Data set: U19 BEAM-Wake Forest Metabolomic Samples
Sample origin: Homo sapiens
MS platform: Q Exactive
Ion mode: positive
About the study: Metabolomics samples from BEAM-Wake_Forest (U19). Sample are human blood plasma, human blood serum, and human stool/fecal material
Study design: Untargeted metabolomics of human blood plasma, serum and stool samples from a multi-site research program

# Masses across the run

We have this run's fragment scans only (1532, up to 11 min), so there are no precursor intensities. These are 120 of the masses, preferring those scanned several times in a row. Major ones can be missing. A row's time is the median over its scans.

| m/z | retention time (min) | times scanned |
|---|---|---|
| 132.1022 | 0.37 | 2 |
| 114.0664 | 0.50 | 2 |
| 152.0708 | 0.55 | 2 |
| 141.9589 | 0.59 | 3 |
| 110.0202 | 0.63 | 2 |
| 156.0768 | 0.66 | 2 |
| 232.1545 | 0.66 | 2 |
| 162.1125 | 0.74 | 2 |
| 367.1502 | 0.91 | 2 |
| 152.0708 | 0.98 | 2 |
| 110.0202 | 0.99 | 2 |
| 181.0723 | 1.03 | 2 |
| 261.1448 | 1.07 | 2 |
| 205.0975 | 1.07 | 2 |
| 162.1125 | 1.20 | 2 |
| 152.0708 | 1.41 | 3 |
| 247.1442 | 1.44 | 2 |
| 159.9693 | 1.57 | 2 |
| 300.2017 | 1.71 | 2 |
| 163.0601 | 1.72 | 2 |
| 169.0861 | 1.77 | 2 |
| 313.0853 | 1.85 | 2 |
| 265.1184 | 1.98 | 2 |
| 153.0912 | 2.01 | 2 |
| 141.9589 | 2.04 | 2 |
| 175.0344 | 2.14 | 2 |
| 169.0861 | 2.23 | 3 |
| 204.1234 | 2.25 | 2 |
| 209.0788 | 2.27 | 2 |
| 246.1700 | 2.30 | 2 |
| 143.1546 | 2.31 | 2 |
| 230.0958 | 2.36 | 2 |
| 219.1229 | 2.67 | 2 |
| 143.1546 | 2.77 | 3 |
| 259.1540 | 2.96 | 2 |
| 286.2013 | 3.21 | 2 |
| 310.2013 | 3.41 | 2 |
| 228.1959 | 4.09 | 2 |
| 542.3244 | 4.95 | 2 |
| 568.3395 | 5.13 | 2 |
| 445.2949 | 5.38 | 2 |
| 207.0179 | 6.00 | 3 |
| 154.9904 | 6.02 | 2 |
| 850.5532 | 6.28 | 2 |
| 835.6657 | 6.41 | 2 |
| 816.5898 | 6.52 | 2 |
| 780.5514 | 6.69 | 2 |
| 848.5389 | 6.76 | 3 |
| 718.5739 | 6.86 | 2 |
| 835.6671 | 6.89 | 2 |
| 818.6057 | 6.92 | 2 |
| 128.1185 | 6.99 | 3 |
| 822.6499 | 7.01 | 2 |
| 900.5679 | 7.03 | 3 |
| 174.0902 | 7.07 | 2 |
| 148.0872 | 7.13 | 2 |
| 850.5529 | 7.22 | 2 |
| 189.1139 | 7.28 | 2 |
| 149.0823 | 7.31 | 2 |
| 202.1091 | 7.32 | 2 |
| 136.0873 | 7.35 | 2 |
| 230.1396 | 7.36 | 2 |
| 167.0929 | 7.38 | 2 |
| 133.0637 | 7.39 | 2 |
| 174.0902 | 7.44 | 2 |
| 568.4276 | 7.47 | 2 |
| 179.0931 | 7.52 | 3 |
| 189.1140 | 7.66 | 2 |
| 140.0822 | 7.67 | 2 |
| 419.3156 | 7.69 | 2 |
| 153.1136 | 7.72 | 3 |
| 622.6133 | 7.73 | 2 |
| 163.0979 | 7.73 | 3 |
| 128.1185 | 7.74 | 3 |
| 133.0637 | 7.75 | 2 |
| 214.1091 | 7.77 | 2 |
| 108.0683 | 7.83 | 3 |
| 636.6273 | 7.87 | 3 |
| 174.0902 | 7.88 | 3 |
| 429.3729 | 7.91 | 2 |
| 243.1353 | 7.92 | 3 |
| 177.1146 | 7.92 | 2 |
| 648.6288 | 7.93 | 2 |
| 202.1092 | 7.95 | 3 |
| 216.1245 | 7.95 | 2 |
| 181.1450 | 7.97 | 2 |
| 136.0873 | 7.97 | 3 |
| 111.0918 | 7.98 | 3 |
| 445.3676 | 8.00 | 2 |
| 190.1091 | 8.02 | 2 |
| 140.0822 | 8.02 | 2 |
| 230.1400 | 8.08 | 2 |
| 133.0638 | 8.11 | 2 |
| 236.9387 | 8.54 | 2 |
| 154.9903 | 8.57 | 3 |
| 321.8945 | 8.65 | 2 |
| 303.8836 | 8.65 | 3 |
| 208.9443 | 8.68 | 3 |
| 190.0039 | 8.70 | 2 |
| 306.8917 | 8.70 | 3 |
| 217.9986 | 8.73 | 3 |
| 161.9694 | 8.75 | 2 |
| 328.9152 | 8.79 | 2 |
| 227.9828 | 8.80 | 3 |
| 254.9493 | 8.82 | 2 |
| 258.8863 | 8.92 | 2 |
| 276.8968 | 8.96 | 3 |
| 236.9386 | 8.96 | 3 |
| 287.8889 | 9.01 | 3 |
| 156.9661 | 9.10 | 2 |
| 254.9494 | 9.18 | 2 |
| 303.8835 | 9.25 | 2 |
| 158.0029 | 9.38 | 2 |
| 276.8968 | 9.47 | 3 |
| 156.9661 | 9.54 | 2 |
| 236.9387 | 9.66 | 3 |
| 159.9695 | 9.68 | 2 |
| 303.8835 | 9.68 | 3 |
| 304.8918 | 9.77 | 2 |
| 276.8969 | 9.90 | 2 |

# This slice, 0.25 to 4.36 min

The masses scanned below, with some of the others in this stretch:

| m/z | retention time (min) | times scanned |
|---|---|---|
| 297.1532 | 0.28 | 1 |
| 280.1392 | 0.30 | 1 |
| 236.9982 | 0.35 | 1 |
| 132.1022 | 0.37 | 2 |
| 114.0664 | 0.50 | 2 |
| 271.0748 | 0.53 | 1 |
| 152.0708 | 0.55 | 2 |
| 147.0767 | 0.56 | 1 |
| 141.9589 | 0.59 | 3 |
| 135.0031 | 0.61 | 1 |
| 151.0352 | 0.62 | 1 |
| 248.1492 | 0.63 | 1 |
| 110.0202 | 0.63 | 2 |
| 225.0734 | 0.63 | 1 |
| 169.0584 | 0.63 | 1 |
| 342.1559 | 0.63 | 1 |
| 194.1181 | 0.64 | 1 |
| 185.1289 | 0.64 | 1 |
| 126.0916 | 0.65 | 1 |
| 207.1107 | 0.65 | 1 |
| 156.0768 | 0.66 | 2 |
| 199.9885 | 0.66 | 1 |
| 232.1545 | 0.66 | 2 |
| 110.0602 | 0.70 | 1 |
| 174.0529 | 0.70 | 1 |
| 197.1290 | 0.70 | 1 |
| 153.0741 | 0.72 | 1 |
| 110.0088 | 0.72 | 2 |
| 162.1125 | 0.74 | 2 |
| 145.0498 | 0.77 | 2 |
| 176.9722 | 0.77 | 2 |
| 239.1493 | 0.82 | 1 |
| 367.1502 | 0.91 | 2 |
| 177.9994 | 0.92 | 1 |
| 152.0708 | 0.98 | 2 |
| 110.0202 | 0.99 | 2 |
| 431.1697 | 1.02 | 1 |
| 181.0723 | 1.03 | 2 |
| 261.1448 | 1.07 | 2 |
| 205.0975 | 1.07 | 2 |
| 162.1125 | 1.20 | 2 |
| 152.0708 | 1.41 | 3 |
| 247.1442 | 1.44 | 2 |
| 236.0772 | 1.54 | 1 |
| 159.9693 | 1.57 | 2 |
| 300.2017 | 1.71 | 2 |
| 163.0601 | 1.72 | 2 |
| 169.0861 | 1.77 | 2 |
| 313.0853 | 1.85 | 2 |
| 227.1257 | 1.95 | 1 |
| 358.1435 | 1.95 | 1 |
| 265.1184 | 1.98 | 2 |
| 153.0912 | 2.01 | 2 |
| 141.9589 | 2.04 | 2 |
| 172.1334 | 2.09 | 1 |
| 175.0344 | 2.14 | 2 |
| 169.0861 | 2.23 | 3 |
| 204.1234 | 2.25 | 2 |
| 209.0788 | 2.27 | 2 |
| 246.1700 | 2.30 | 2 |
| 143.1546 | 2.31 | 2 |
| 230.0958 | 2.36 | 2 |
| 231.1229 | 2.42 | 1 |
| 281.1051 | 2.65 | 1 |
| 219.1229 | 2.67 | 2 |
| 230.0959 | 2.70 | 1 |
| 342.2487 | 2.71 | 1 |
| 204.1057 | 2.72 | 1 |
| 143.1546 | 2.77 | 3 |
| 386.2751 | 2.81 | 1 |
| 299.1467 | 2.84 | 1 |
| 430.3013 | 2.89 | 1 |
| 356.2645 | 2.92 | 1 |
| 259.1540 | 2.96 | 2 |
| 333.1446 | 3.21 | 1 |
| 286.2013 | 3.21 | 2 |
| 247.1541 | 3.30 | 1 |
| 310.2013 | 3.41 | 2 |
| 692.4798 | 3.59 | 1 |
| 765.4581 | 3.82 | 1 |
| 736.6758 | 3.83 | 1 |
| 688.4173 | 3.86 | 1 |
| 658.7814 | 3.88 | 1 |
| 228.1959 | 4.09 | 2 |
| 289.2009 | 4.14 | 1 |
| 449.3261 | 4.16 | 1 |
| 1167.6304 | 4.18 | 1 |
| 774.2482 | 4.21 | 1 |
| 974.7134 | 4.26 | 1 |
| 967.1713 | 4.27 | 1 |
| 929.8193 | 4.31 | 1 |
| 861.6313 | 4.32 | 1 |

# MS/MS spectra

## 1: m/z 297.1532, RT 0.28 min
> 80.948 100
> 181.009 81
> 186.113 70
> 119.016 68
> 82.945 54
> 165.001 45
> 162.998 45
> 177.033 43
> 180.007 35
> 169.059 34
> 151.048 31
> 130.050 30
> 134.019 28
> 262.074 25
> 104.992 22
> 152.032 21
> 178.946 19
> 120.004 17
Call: Low-mass fragments fit 130.050 C5H8NO3+. No formula scored well. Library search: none.

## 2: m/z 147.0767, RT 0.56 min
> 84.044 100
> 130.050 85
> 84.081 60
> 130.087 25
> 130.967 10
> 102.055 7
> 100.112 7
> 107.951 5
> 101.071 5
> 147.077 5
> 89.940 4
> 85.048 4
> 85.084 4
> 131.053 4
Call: C5H10N2O3, seen as [M+H]+; assigned to Glutamine, NC(=O)CCC(N)C(=O)O.
Candidates for C5H10N2O3 [M+H]+, with the chance of each:
- Glutamine, NC(=O)CCC(N)C(=O)O: 0.95
- not listed: 0.05
Peaks:
- 147.077: C5H11N2O3+ (precursor)
- 130.050: C5H8NO3+
- 102.055: C4H8NO2+
- 101.071: C4H9N2O+
- 84.044: C4H6NO+

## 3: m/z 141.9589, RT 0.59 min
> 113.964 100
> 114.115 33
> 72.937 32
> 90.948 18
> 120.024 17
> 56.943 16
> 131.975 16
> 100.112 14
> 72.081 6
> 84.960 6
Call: Reads as inorganic or metal-containing ion.

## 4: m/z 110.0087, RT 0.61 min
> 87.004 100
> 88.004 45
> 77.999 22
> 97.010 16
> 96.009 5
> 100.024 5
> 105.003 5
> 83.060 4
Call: Likely magnesium adduct ion: MgC3H4NO2+. This scan alone may not settle the call.

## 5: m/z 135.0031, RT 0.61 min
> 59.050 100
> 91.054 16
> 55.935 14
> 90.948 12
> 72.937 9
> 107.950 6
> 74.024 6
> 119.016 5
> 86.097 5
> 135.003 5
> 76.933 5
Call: No formula scored well. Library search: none.

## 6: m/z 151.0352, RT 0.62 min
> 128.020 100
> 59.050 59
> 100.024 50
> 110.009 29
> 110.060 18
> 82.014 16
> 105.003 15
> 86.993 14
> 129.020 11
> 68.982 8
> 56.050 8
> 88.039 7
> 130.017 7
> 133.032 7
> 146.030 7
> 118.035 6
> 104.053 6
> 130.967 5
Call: Likely magnesium adduct ion: MgC5H7N2O2+. This scan alone may not settle the call.

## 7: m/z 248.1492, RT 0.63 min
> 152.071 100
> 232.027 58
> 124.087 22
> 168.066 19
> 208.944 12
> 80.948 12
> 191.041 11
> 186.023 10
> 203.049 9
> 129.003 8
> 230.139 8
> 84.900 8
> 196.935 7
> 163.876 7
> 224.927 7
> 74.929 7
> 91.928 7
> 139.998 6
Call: Best ion formula, uncertain: C11H22NO5+.

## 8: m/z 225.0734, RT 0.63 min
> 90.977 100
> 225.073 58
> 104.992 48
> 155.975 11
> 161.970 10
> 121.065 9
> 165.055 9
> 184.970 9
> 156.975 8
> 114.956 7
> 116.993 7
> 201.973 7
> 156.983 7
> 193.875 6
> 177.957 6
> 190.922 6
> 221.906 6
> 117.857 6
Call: The ion is C9H14NaO5+. Another ion of the same compound would help confirm this. Some main peaks are unassigned, so the spectrum may be mixed.

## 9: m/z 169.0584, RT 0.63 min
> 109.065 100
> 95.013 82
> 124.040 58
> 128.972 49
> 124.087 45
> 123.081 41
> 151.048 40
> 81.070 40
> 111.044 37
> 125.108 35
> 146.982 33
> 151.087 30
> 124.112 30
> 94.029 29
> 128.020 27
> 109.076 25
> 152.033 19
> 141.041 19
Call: Appears at about the same time as scan 2, and the two masses fit one molecule, C5H10N2O3, as [M+H]+ there and [M+Na]+ here. So this ion is probably C5H10N2NaO3+.

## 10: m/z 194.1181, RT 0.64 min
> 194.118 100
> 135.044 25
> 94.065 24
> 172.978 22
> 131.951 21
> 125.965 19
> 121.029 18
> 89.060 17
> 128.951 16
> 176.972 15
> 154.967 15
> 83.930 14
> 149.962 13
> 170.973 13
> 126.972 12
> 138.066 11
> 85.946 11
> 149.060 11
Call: Best ion formula, uncertain: C11H16NO2+.

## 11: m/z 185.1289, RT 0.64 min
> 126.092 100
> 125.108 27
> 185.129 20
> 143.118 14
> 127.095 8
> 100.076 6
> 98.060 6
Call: Ion C9H17N2O2+, likely [M+H]+ of C9H16N2O2; structure open.
Candidates for C9H16N2O2 [M+H]+, with the chance of each:
- N-[3-(2-oxopyrrolidin-1-yl)propyl]acetamide, CC(=O)NCCCN1CCCC1=O: 0.44
- not listed: 0.56
Peaks:
- 185.129: C9H17N2O2+ (precursor)
- 143.118: C7H15N2O+
- 126.092: C7H12NO+
- 125.108: C7H13N2+
- 100.076: C5H10NO+
- 98.060: C5H8NO+

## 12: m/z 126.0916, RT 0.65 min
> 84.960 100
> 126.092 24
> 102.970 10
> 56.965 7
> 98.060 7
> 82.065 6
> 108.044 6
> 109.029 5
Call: The ion is C7H12NO+. May be an in-source fragment. Some main peaks are unassigned, so the spectrum may be mixed.

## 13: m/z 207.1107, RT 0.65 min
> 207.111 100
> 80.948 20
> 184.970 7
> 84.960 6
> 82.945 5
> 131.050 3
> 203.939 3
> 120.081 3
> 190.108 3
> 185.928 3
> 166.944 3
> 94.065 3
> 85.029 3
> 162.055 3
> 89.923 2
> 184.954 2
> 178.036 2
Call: Comes out with scan 11, and the two masses fit one molecule, C9H16N2O2, as [M+H]+ there and [M+Na]+ here. Without that clue: Reads as inorganic or metal-containing ion. This scan alone may not settle the call.

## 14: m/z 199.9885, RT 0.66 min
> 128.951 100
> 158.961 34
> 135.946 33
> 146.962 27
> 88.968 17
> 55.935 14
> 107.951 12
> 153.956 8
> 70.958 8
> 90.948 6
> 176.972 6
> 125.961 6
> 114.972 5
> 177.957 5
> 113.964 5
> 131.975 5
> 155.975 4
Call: Reads as inorganic or metal-containing ion.

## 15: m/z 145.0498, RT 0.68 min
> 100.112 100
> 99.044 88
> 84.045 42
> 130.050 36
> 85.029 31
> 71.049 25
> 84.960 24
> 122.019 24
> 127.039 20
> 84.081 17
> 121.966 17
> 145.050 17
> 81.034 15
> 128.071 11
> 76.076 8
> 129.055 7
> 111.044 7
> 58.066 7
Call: Precursor loses H2O to 127.039, CH2O2 to 99.044, C2H4O2 to 85.029, C2H2O3 to 71.049. Low-mass fragments fit 129.055 C6H9O3+, 127.039 C6H7O3+, 111.044 C6H7O2+, 99.044 C5H7O2+, 85.029 C4H5O2+, 84.045 C4H6NO+, 81.034 C5H5O+, 71.049 C4H7O+. Often a marker: 84.045 (glutamate or glutamine fragment); isomers are possible. No formula scored well. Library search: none.

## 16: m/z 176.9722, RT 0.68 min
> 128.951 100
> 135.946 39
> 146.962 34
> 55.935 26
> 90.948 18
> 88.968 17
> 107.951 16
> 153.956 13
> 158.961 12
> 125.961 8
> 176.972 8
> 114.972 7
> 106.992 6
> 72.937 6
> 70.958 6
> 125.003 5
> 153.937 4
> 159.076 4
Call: Reads as inorganic or metal-containing ion.

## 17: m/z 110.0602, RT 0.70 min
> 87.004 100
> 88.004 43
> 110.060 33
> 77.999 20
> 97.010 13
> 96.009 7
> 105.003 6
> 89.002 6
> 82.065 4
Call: The ion is C6H8NO+. This scan alone may not settle the call. Some main peaks are unassigned, so the spectrum may be mixed.

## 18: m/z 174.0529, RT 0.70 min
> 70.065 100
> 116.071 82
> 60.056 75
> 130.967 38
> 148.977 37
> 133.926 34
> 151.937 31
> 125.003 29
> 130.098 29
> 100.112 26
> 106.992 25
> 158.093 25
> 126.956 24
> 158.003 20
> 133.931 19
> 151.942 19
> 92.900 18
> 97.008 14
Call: Best ion formula, uncertain: C8H9NNaO2+. Another ion of the same compound would help confirm this. Some main peaks are unassigned, so the spectrum may be mixed.

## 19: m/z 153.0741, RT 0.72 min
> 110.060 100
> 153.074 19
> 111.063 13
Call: Likely Acetaminophen, CC(=O)Nc1ccc(O)cc1 (C8H9NO2, [M+H]+). The selected precursor is its M+1 isotope peak.

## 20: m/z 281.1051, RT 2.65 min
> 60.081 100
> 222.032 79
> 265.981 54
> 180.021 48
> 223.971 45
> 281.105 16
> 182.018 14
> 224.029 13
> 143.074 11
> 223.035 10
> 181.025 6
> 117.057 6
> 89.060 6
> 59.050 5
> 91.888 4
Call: Ion C14H18ClN2O2+, likely [M]+ of C14H18ClN2O2; structure open.
Candidates for C14H18ClN2O2 [M]+, with the chance of each:
- C[N+](C)(C)C(Cc1c[nH]c2ccc(Cl)cc12)C(=O)O (in silico): 0.08
- C[N+](C)(C)C(Cc1c[nH]c2c(Cl)cccc12)C(=O)O (in silico): 0.08
- not listed: 0.84
Peaks:
- 281.105: C14H18ClN2O2+ (precursor)
- 222.032: C11H9ClNO2+
- 180.021: C9H7ClNO+
- 143.074: C10H9N+•
- 60.081: C3H10N+
- 59.050: C3H7O+

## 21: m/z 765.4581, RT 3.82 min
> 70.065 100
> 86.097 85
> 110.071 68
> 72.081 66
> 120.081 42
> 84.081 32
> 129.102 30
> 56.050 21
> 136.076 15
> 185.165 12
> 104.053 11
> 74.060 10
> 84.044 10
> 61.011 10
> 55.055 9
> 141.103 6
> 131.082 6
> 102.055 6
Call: Low-mass fragments fit 141.103 C7H13N2O+, 136.076 C8H10NO+, 131.082 C5H11N2O2+, 129.102 C6H13N2O+, 120.081 C8H10N+, 110.071 C5H8N3+, 102.055 C4H8NO2+, 86.097 C5H12N+, 84.081 C5H10N+, 84.044 C4H6NO+, 74.060 C3H8NO+, 72.081 C4H10N+, 70.065 C4H8N+, 56.050 C3H6N+, 55.055 C4H7+. Often a marker: 136.076 (tyrosine immonium), 120.081 (phenylalanine immonium), 110.071 (histidine immonium); isomers are possible. No formula scored well. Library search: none.

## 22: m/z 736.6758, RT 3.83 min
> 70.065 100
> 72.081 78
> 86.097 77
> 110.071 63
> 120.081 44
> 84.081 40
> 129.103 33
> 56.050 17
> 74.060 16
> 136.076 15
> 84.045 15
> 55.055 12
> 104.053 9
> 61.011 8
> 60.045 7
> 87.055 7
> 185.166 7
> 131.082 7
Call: Tentative formulas, best first: C45H90N3O2S+ 0.60. Assuming C45H90N3O2S+: peaks explained: 185.166 C10H21N2O+, 136.076 C8H10NO+, 131.082 C5H11N2O2+, 129.103 C6H13N2O+, 120.081 C8H10N+, 110.071 C5H8N3+, 104.053 C4H10NS+, 87.055 C3H7N2O+, 86.097 C5H12N+, 84.081 C5H10N+, 84.045 C4H6NO+, 74.060 C3H8NO+, 72.081 C4H10N+, 70.065 C4H8N+, 61.011 C2H5S+, 60.045 C2H6NO+, 56.050 C3H6N+, 55.055 C4H7+. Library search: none.

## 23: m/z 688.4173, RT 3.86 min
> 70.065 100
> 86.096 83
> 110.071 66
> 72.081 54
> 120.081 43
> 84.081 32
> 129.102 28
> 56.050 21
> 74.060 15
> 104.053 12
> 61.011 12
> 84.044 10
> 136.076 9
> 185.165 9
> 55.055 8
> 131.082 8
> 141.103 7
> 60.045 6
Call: Low-mass fragments fit 141.103 C7H13N2O+, 136.076 C8H10NO+, 131.082 C5H11N2O2+, 129.102 C6H13N2O+, 120.081 C8H10N+, 110.071 C5H8N3+, 86.096 C5H12N+, 84.081 C5H10N+, 84.044 C4H6NO+, 74.060 C3H8NO+, 72.081 C4H10N+, 70.065 C4H8N+, 60.045 C2H6NO+, 56.050 C3H6N+, 55.055 C4H7+. Often a marker: 120.081 (phenylalanine immonium), 110.071 (histidine immonium), 86.096 (leucine or isoleucine immonium); isomers are possible. Tentative formulas, best first: C37H58N3O9+ 0.46. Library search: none.

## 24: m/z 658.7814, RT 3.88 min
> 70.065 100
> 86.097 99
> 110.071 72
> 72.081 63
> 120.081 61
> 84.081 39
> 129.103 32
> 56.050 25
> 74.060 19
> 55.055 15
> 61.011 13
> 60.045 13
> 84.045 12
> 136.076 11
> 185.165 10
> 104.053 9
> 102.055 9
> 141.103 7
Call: Low-mass fragments fit 141.103 C7H13N2O+, 136.076 C8H10NO+, 129.103 C6H13N2O+, 120.081 C8H10N+, 110.071 C5H8N3+, 102.055 C4H8NO2+, 86.097 C5H12N+, 84.081 C5H10N+, 84.045 C4H6NO+, 74.060 C3H8NO+, 72.081 C4H10N+, 70.065 C4H8N+, 60.045 C2H6NO+, 56.050 C3H6N+, 55.055 C4H7+. Often a marker: 120.081 (phenylalanine immonium), 110.071 (histidine immonium), 86.097 (leucine or isoleucine immonium); isomers are possible. No formula scored well. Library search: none.

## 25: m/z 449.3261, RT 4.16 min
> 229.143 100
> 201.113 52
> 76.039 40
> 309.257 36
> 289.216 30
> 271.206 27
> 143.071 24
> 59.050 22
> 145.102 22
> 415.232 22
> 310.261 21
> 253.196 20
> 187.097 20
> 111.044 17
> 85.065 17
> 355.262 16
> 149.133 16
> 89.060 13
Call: Best ion formula, uncertain: C27H45O5+.
Peaks:
- 355.262: C24H35O2+
- 289.216: C19H29O2+
- 271.206: C19H27O+
- 229.143: C12H21O4+
- 201.113: C10H17O4+
- 187.097: C9H15O4+
- 149.133: C11H17+
- 145.102: C11H13+
- 143.071: C7H11O3+
- 111.044: C6H7O2+
- 85.065: C5H9O+
- 59.050: C3H7O+

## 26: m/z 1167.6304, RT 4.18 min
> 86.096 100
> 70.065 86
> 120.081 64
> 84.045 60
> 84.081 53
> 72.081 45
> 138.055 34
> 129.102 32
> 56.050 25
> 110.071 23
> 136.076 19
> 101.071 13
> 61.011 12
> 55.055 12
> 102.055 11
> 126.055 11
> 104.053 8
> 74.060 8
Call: Low-mass fragments fit 138.055 C7H8NO2+, 136.076 C8H10NO+, 129.102 C6H13N2O+, 126.055 C6H8NO2+, 120.081 C8H10N+, 110.071 C5H8N3+, 102.055 C4H8NO2+, 101.071 C4H9N2O+, 86.096 C5H12N+, 84.081 C5H10N+, 84.045 C4H6NO+, 74.060 C3H8NO+, 72.081 C4H10N+, 70.065 C4H8N+, 56.050 C3H6N+, 55.055 C4H7+. Often a marker: 136.076 (tyrosine immonium), 120.081 (phenylalanine immonium), 110.071 (histidine immonium); isomers are possible. No formula scored well. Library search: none.

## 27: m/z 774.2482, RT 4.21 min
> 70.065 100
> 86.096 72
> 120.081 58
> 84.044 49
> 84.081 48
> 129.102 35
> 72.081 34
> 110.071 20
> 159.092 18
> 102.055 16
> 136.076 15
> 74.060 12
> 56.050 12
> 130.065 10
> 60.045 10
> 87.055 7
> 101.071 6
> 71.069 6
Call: Low-mass fragments fit 159.092 C10H11N2+, 136.076 C8H10NO+, 130.065 C9H8N+, 129.102 C6H13N2O+, 120.081 C8H10N+, 110.071 C5H8N3+, 102.055 C4H8NO2+, 101.071 C4H9N2O+, 87.055 C3H7N2O+, 86.096 C5H12N+, 84.081 C5H10N+, 84.044 C4H6NO+, 74.060 C3H8NO+, 72.081 C4H10N+, 70.065 C4H8N+, 60.045 C2H6NO+, 56.050 C3H6N+. Often a marker: 159.092 (tryptophan immonium), 120.081 (phenylalanine immonium), 110.071 (histidine immonium); isomers are possible. No formula scored well. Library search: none.

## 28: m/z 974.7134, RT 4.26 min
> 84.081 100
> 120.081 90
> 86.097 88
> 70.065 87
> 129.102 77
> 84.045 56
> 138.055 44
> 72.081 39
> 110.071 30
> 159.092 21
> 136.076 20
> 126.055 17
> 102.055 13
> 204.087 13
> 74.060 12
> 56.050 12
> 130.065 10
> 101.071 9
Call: Low-mass fragments fit 159.092 C10H11N2+, 138.055 C7H8NO2+, 136.076 C8H10NO+, 130.065 C9H8N+, 129.102 C6H13N2O+, 126.055 C6H8NO2+, 120.081 C8H10N+, 110.071 C5H8N3+, 102.055 C4H8NO2+, 101.071 C4H9N2O+, 86.097 C5H12N+, 84.081 C5H10N+, 84.045 C4H6NO+, 74.060 C3H8NO+, 72.081 C4H10N+, 70.065 C4H8N+, 56.050 C3H6N+. Often a marker: 159.092 (tryptophan immonium), 136.076 (tyrosine immonium), 120.081 (phenylalanine immonium); isomers are possible. No formula scored well. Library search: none.

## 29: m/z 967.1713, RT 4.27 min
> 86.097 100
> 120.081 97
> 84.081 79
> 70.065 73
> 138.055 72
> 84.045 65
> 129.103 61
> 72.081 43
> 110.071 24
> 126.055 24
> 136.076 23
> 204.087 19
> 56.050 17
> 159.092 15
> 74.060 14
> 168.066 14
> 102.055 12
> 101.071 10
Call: Low-mass fragments fit 168.066 C8H10NO3+, 159.092 C10H11N2+, 138.055 C7H8NO2+, 136.076 C8H10NO+, 129.103 C6H13N2O+, 126.055 C6H8NO2+, 120.081 C8H10N+, 110.071 C5H8N3+, 102.055 C4H8NO2+, 101.071 C4H9N2O+, 86.097 C5H12N+, 84.081 C5H10N+, 84.045 C4H6NO+, 74.060 C3H8NO+, 72.081 C4H10N+, 70.065 C4H8N+, 56.050 C3H6N+. Often a marker: 136.076 (tyrosine immonium), 120.081 (phenylalanine immonium), 110.071 (histidine immonium); isomers are possible. No formula scored well. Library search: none.

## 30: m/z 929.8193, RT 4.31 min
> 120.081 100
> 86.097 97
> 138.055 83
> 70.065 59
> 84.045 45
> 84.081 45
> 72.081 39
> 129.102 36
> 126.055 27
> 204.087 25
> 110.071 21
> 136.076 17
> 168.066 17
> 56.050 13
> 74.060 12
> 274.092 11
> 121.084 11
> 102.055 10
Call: Low-mass fragments fit 168.066 C8H10NO3+, 138.055 C7H8NO2+, 136.076 C8H10NO+, 129.102 C6H13N2O+, 126.055 C6H8NO2+, 120.081 C8H10N+, 110.071 C5H8N3+, 102.055 C4H8NO2+, 86.097 C5H12N+, 84.081 C5H10N+, 84.045 C4H6NO+, 74.060 C3H8NO+, 72.081 C4H10N+, 70.065 C4H8N+, 56.050 C3H6N+. Often a marker: 136.076 (tyrosine immonium), 120.081 (phenylalanine immonium), 110.071 (histidine immonium); isomers are possible. No formula scored well. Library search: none.

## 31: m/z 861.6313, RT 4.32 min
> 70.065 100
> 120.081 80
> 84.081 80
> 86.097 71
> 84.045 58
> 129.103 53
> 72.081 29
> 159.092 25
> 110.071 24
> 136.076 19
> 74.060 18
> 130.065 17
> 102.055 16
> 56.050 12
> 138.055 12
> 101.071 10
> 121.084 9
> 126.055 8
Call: Low-mass fragments fit 159.092 C10H11N2+, 138.055 C7H8NO2+, 136.076 C8H10NO+, 130.065 C9H8N+, 129.103 C6H13N2O+, 126.055 C6H8NO2+, 120.081 C8H10N+, 110.071 C5H8N3+, 102.055 C4H8NO2+, 101.071 C4H9N2O+, 86.097 C5H12N+, 84.081 C5H10N+, 84.045 C4H6NO+, 74.060 C3H8NO+, 72.081 C4H10N+, 70.065 C4H8N+, 56.050 C3H6N+. Often a marker: 159.092 (tryptophan immonium), 136.076 (tyrosine immonium), 130.065 (indole methylene); isomers are possible. No formula scored well. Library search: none.

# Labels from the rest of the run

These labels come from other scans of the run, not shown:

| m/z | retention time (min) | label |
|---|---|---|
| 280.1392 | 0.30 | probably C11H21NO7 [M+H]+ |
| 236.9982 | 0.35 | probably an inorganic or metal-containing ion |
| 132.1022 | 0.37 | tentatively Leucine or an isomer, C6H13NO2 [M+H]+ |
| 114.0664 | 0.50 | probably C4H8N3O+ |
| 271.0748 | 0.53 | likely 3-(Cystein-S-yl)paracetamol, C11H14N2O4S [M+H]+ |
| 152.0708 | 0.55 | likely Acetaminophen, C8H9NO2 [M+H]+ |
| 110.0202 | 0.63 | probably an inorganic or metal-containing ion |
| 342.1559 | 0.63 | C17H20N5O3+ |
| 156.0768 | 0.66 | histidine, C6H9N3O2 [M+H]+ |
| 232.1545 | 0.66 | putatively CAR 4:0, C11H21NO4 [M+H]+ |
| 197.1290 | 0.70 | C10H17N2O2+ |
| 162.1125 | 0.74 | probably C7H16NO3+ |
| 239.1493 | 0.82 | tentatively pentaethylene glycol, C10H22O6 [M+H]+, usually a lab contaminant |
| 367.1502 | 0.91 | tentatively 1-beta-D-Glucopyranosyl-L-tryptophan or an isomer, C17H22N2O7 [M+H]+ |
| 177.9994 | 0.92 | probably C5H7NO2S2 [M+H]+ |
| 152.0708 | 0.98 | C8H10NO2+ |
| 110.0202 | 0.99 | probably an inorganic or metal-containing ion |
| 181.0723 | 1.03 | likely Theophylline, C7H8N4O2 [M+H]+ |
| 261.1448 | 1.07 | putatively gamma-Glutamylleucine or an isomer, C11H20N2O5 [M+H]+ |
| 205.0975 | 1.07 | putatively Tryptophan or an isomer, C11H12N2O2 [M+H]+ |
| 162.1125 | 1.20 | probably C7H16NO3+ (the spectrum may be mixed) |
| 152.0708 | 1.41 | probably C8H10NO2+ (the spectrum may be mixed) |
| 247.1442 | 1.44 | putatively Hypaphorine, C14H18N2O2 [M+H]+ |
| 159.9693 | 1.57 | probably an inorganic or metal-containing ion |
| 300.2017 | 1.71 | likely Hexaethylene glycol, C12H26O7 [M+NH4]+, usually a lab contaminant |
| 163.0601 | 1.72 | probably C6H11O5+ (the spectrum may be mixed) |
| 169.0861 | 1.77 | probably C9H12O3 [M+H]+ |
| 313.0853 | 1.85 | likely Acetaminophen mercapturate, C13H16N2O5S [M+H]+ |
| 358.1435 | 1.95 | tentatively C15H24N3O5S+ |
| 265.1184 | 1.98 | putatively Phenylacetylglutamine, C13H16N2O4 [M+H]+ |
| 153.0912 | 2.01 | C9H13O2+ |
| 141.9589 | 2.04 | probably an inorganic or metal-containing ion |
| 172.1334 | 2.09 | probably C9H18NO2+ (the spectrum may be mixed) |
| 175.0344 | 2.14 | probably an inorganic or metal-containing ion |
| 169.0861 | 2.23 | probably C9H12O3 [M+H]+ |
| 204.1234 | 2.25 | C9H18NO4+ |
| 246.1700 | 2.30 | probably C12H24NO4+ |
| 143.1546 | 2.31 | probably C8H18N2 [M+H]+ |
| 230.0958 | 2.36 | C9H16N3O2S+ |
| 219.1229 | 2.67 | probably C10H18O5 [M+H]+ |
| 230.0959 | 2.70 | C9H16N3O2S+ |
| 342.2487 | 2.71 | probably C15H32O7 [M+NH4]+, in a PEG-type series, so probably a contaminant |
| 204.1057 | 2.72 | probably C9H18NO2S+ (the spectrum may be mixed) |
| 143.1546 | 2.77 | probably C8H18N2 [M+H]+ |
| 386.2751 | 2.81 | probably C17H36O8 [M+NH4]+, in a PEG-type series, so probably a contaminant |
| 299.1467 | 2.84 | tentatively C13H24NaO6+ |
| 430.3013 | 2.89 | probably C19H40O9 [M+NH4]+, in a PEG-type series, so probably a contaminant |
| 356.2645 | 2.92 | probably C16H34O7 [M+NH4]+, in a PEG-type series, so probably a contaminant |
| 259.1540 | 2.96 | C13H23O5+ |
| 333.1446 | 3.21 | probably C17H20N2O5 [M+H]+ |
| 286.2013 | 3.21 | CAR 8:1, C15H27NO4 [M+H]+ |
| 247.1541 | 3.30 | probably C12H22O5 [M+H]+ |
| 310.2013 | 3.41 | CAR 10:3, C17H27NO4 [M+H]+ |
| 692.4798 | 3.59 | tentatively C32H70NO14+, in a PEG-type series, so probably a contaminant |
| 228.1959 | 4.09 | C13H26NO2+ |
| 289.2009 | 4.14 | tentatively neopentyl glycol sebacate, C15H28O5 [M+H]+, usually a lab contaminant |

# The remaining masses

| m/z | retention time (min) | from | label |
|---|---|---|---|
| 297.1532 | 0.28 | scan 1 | no label |
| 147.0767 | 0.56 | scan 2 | Glutamine, C5H10N2O3 [M+H]+ |
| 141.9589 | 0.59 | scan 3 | probably an inorganic or metal-containing ion |
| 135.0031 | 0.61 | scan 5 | no label |
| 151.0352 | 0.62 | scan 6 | probably a magnesium adduct ion |
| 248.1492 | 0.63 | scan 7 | tentatively C11H22NO5+ |
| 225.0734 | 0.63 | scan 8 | probably C9H14NaO5+ (the spectrum may be mixed) |
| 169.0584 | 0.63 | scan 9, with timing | probably [M+Na]+ of the molecule that gives 147.0767 (Glutamine) |
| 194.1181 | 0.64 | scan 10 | tentatively C11H16NO2+ |
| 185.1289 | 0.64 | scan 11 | probably C9H16N2O2 [M+H]+ |
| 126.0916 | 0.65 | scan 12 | probably C7H12NO+ (the spectrum may be mixed) |
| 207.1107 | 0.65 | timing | probably [M+Na]+ of the molecule that gives 185.1289 (C9H16N2O2) |
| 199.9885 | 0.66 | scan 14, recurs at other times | probably an inorganic or metal-containing ion (perhaps background, or a peak's tail) |
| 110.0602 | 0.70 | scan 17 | probably C6H8NO+ (the spectrum may be mixed) |
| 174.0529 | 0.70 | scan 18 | tentatively C8H9NNaO2+ (the spectrum may be mixed) |
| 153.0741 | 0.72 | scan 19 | perhaps an isotope peak of C8H10NO2+ |
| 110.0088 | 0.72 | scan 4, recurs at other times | probably a magnesium adduct ion (perhaps background, or a peak's tail) |
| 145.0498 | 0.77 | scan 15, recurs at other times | no label (perhaps background, or a peak's tail) |
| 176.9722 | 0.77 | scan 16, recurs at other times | probably an inorganic or metal-containing ion (perhaps background, or a peak's tail) |
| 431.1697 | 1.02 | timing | probably [2M+Na]+ of the molecule that gives 205.0975 (putatively Tryptophan or an isomer) |
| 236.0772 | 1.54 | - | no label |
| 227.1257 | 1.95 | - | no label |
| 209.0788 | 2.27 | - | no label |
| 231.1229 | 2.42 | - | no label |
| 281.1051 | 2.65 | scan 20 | probably C14H18ClN2O2 [M]+ |
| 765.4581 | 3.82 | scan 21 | no label |
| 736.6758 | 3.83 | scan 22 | no label |
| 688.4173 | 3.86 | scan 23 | no label |
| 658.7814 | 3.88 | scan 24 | no label |
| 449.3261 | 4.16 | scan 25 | tentatively C27H45O5+ |
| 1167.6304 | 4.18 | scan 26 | no label |
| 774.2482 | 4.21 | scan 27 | no label |
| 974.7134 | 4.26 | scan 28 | no label |
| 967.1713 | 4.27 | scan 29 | no label |
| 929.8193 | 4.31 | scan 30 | no label |
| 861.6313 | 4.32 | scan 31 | no label |

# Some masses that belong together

- At 0.56 min, 2 masses probably come from one molecule, Glutamine (C5H10N2O3): 147.0767 [M+H]+ and 169.0584 [M+Na]+.
- At 0.64 min, 2 masses probably come from one molecule, C9H16N2O2: 185.1289 [M+H]+ and 207.1107 [M+Na]+.
- At 1.07 min, 2 masses probably come from one molecule, putatively Tryptophan or an isomer (C11H12N2O2): 205.0975 [M+H]+ and 431.1697 [2M+Na]+.